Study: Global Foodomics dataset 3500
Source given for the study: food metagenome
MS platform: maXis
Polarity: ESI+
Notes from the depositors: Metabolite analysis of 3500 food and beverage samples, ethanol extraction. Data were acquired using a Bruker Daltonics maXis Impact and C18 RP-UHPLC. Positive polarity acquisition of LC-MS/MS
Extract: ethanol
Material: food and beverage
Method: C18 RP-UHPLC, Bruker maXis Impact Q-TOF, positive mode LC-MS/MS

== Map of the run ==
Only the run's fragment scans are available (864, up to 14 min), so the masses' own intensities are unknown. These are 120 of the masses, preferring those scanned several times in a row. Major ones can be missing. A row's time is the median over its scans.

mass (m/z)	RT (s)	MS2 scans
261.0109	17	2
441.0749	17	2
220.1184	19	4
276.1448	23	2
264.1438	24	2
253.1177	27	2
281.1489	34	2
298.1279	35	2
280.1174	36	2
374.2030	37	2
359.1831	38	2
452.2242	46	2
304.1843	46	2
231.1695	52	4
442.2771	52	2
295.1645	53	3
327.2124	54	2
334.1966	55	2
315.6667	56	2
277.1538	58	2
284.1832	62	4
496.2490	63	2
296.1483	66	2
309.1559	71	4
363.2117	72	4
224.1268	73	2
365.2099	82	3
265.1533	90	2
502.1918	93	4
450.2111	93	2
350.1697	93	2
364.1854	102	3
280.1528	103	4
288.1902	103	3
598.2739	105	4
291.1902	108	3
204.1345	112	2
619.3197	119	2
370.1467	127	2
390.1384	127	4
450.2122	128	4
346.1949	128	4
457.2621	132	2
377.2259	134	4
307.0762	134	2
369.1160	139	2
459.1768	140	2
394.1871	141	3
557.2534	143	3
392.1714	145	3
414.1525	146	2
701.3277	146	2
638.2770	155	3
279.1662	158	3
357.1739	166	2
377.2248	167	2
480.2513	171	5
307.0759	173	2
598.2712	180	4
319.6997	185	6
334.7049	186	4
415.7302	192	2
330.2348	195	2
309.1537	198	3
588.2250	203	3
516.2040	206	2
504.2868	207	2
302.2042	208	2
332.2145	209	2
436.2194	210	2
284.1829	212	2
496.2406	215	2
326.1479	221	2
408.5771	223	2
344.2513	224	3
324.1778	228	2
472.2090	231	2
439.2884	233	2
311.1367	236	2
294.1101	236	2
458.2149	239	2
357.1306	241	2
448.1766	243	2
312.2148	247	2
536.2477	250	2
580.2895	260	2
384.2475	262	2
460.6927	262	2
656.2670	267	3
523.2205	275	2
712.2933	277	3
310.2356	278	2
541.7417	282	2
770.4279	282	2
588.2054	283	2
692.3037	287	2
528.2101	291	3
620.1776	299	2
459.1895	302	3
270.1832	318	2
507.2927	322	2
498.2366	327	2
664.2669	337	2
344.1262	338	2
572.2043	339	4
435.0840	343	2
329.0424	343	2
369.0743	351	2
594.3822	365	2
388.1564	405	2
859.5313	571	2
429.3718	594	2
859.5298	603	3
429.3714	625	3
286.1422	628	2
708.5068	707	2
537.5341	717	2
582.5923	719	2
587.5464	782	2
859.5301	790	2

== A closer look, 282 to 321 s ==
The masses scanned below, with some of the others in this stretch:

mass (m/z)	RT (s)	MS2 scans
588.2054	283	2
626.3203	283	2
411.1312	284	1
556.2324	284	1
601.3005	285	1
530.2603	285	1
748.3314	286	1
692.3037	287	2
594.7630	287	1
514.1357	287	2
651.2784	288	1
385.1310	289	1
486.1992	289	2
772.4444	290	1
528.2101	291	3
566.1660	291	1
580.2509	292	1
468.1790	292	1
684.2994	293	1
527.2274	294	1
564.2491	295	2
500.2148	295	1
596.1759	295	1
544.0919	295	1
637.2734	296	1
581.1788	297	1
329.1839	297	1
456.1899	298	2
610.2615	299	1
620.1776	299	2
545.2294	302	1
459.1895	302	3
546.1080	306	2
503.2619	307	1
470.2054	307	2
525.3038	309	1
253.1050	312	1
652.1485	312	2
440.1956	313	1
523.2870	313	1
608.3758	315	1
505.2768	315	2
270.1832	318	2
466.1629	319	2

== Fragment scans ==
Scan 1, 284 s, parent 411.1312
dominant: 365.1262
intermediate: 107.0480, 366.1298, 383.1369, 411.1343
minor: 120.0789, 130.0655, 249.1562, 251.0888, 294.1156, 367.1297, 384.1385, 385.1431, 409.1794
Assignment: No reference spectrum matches. Formula: undetermined. Mass differences fit CO to 383.1369, CH2O2 to 365.1262.

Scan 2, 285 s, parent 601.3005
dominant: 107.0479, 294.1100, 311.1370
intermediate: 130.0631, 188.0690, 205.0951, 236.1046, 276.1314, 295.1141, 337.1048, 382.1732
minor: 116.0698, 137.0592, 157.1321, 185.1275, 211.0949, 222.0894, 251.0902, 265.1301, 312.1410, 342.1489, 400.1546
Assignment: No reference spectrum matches. Formula: undetermined. Low-mass fragments fit 116.0698 C5H10NO2+.

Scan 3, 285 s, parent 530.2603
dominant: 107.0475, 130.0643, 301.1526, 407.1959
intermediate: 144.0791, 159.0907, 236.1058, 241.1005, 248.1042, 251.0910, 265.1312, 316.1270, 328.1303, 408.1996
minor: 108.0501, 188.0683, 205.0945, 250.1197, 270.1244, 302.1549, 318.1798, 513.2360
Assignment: Ion formula probably C31H36N3O5+.
Peak assignments:
107.0475 C7H7O+
130.0643 C9H8N+
144.0791 C10H10N+
159.0907 C10H11N2+
188.0683 C11H10NO2+
205.0945 C11H13N2O2+
236.1058 C16H14NO+
241.1005 C19H13+
248.1042 C17H14NO+
250.1197 C17H16NO+
251.0910 C13H15O5+
265.1312 C17H17N2O+
270.1244 C20H16N+
301.1526 C17H21N2O3+
316.1270 C16H18N3O4+
318.1798 C17H24N3O3+
328.1303 C22H18NO2+
513.2360 C31H33N2O5+ loss of NH3

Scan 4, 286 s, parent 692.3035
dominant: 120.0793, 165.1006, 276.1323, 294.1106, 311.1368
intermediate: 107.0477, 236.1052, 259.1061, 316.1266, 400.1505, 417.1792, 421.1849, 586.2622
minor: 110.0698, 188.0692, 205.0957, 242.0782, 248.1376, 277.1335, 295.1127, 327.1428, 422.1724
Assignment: Ion C39H42N5O7+, likely [M+H]+ of C39H41N5O7; structure open.
Peak assignments:
107.0477 C7H7O+
110.0698 C5H8N3+
120.0793 C8H10N+
165.1006 C9H13N2O+
188.0692 C11H10NO2+
205.0957 C11H13N2O2+
236.1052 C16H14NO+
248.1376 C13H18N3O2+
259.1061 C14H15N2O3+
276.1323 C14H18N3O3+
294.1106 C18H16NO3+
311.1368 C18H19N2O3+
316.1266 C16H18N3O4+
422.1724 C28H24NO3+

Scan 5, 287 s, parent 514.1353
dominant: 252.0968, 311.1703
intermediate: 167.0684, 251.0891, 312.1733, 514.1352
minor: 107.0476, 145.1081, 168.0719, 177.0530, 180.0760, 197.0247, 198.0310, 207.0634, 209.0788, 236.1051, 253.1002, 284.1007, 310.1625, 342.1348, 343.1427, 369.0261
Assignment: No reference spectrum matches. Formula candidates: C22H28NO11S+, score 0.13.

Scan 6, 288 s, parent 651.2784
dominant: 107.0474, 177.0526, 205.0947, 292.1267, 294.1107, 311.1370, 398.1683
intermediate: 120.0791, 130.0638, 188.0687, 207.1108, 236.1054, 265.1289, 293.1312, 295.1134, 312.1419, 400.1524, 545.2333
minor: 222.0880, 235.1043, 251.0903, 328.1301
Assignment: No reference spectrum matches. Formula: undetermined. Low-mass fragments fit 130.0638 C9H8N+. Commonly read as 130.0638 (indole methylene), though other structures fit.

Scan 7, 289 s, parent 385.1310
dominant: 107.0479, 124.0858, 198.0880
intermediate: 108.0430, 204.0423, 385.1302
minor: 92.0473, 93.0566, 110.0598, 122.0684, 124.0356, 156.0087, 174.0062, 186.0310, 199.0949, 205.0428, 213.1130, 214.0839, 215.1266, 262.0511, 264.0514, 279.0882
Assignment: Ion C19H21N4O3S+, likely [M+H]+ of C19H20N4O3S; structure open. Likely class: Benzene and substituted derivatives.
Chance of each structure for C19H20N4O3S [M+H]+:
Cc1cc(C)nc(NS(=O)(=O)c2ccc(NCc3ccccc3O)cc2)n1 0.39
Cc1cc(C)nc(NS(=O)(=O)c2ccc(NCc3ccc(O)cc3)cc2)n1 (in silico) 0.05
none of these 0.56
Peak assignments:
107.0479 C7H7O+
108.0430 C6H6NO+
124.0858 C6H10N3+
199.0949 C11H11N4+ loss of C8H10O3S
214.0839 C13H12NO2+ loss of C6H9N3OS
262.0511 C13H12NO3S+ loss of C6H9N3
385.1302 precursor

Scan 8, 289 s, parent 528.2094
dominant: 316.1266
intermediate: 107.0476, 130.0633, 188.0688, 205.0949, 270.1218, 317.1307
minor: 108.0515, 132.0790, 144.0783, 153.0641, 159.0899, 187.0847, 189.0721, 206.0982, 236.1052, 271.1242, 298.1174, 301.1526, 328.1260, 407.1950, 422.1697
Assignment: Ion C30H30N3O6+, likely [M+H]+ of C30H29N3O6; structure open.
Peak assignments:
107.0476 C7H7O+
130.0633 C9H8N+
132.0790 C9H10N+
153.0641 C7H9N2O2+
188.0688 C11H10NO2+
205.0949 C11H13N2O2+
236.1052 C16H14NO+
270.1218 C15H16N3O2+
298.1174 C16H16N3O3+
301.1526 C17H21N2O3+
316.1266 C16H18N3O4+
328.1260 C17H18N3O4+

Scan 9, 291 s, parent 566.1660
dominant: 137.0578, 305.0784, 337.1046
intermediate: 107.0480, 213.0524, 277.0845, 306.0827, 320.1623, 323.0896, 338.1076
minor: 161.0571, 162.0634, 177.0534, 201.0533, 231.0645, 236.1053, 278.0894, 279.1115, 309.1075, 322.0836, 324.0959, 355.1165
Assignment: Elutes with scan 8, and the two masses fit one molecule, C30H29N3O6, as [M+H]+ there and [M+K]+ here. The ion is then C30H29KN3O6+.
Peak assignments:
107.0480 C7H7O+
137.0578 C8H9O2+
177.0534 C10H9O3+
201.0533 C12H9O3+
231.0645 C13H11O4+
236.1053 C16H14NO+
277.0845 C18H13O3+
320.1623 C21H22NO2+

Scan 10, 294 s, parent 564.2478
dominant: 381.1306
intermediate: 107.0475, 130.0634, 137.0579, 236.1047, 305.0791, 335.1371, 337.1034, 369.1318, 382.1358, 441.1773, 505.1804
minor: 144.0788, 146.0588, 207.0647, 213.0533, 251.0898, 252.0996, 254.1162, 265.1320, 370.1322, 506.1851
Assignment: Ion formula probably C27H40NaO11+. The selected precursor is its M+1 isotope peak.

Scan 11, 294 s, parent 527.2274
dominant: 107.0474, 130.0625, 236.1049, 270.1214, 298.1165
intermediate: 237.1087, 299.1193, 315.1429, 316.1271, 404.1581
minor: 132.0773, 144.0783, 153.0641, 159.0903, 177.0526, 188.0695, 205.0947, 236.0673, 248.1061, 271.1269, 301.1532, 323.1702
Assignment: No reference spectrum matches. Formula: undetermined. Low-mass fragments fit 159.0903 C10H11N2+.

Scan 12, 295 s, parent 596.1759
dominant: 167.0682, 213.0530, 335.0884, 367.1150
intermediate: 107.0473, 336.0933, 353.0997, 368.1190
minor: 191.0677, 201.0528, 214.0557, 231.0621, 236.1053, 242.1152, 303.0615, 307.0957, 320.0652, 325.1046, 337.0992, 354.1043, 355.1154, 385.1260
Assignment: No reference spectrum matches. Formula candidates: C30H30NO12+, score 0.12.

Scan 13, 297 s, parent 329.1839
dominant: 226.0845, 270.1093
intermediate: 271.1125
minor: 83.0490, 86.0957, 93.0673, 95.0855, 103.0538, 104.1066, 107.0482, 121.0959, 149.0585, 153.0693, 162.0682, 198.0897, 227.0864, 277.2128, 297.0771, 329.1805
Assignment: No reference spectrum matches. Formula candidates: C19H25N2O3+, score 0.49. Mass differences fit C3H9N to 270.1093.

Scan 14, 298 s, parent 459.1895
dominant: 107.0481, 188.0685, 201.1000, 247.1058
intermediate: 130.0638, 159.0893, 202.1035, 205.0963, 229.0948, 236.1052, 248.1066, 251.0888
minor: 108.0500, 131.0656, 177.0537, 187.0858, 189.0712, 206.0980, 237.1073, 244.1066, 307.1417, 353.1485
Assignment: Ion C27H27N2O5+, likely [M+H]+ of C27H26N2O5; structure open. Likely class: Carboxylic acids and derivatives.
Peak assignments:
107.0481 C7H7O+
130.0638 C9H8N+
159.0893 C10H11N2+
177.0537 C10H9O3+
187.0858 C11H11N2O+
188.0685 C11H10NO2+
201.1000 C12H13N2O+
205.0963 C11H13N2O2+
229.0948 C13H13N2O2+
236.1052 C16H14NO+
247.1058 C13H15N2O3+
251.0888 C13H15O5+
307.1417 C19H19N2O2+ loss of C8H8O3

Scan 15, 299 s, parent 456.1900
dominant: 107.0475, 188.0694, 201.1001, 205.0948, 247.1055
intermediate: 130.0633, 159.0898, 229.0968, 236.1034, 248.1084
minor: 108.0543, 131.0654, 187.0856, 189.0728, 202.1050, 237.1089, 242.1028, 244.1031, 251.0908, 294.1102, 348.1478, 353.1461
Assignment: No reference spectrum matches. Formula candidates: C27H26N3O4+, score 0.17.

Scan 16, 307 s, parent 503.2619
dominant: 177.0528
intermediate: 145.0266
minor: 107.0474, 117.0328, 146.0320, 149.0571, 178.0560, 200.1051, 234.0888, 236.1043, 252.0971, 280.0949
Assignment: Ion formula probably C28H39O8+.
Peak assignments:
107.0474 C7H7O+
145.0266 C9H5O2+
177.0528 C10H9O3+

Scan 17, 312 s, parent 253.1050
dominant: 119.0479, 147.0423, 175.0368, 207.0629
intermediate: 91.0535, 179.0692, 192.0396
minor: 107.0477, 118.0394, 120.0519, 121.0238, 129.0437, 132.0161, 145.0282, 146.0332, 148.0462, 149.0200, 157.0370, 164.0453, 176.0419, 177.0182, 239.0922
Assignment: [M+H]+ of C13H16O5; best candidate, uncertain: ethyl (E)-3-(4-hydroxy-3,5-dimethoxyphenyl)prop-2-enoate, CCOC(=O)C=Cc1cc(OC)c(O)c(OC)c1. Likely class: Cinnamic acids and derivatives.
Chance of each structure for C13H16O5 [M+H]+:
ethyl (E)-3-(4-hydroxy-3,5-dimethoxyphenyl)prop-2-enoate, CCOC(=O)C=Cc1cc(OC)c(O)c(OC)c1 0.62
none of these 0.38
Peak assignments:
91.0535 C7H7+ loss of C6H10O5
107.0477 C7H7O+ loss of C6H10O4
119.0479 C8H7O+ loss of C5H10O4
147.0423 C9H7O2+ loss of C4H10O3
175.0368 C10H7O3+
179.0692 C10H11O3+ loss of C3H6O2
207.0629 C11H11O4+ loss of C2H6O

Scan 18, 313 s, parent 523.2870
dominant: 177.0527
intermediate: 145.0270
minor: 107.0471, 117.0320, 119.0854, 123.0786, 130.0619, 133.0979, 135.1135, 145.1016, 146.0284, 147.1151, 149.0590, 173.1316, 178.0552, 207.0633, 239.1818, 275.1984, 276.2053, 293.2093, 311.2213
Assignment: Ion formula probably C28H43O9+.
Peak assignments:
107.0471 C7H7O+
145.0270 C9H5O2+
149.0590 C9H9O2+
177.0527 C10H9O3+
207.0633 C11H11O4+
275.1984 C18H27O2+
293.2093 C18H29O3+

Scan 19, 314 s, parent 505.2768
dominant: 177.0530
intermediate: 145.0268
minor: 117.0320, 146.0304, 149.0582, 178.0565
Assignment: Ion formula probably C28H41O8+.
Peak assignments:
145.0268 C9H5O2+
177.0530 C10H9O3+

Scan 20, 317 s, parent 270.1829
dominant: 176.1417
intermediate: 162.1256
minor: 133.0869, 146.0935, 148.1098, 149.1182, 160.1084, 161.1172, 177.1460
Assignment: Ion C18H24NO+, likely [M+H]+ of C18H23NO; structure open.
Peak assignments:
148.1098 C10H14N+ loss of C8H10O
162.1256 C11H16N+ loss of C7H8O
176.1417 C12H18N+ loss of C6H6O

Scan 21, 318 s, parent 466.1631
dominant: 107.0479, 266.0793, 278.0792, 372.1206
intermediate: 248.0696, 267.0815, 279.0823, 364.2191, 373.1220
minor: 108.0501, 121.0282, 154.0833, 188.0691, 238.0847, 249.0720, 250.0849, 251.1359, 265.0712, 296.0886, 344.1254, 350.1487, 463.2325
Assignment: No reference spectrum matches. Formula candidates: C21H28N3O7S+, score 0.12.

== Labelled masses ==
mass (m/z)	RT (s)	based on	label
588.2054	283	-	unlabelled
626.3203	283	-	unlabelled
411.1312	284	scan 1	unlabelled
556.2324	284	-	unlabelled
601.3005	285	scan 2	unlabelled
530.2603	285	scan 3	tentatively C31H36N3O5+
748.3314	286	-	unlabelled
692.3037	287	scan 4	probably C39H41N5O7 [M+H]+
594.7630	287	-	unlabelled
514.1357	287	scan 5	unlabelled
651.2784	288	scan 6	unlabelled
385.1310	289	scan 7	probably C19H20N4O3S [M+H]+
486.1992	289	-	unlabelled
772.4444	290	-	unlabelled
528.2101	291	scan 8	probably C30H29N3O6 [M+H]+
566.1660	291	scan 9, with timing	probably [M+K]+ of the molecule that gives 528.2101 (C30H29N3O6)
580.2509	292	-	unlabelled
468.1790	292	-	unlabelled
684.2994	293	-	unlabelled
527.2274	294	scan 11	unlabelled
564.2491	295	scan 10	perhaps an isotope peak of C27H40NaO11+
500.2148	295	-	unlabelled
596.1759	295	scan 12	unlabelled
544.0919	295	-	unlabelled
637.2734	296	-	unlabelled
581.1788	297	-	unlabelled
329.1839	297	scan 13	unlabelled
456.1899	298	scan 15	unlabelled
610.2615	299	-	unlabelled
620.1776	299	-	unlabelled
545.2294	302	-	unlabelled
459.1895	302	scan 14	probably C27H26N2O5 [M+H]+
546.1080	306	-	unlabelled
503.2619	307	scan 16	tentatively C28H39O8+
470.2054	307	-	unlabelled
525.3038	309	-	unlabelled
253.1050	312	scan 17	tentatively ethyl (E)-3-(4-hydroxy-3,5-dimethoxyphenyl)prop-2-enoate, C13H16O5 [M+H]+
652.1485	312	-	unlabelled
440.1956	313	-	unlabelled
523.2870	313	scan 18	tentatively C28H43O9+
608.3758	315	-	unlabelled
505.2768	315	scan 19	tentatively C28H41O8+
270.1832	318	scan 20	probably C18H23NO [M+H]+
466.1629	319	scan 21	unlabelled

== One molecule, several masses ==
- At 291 s, 2 masses probably come from one molecule, C30H29N3O6: 528.2101 [M+H]+ and 566.1660 [M+K]+.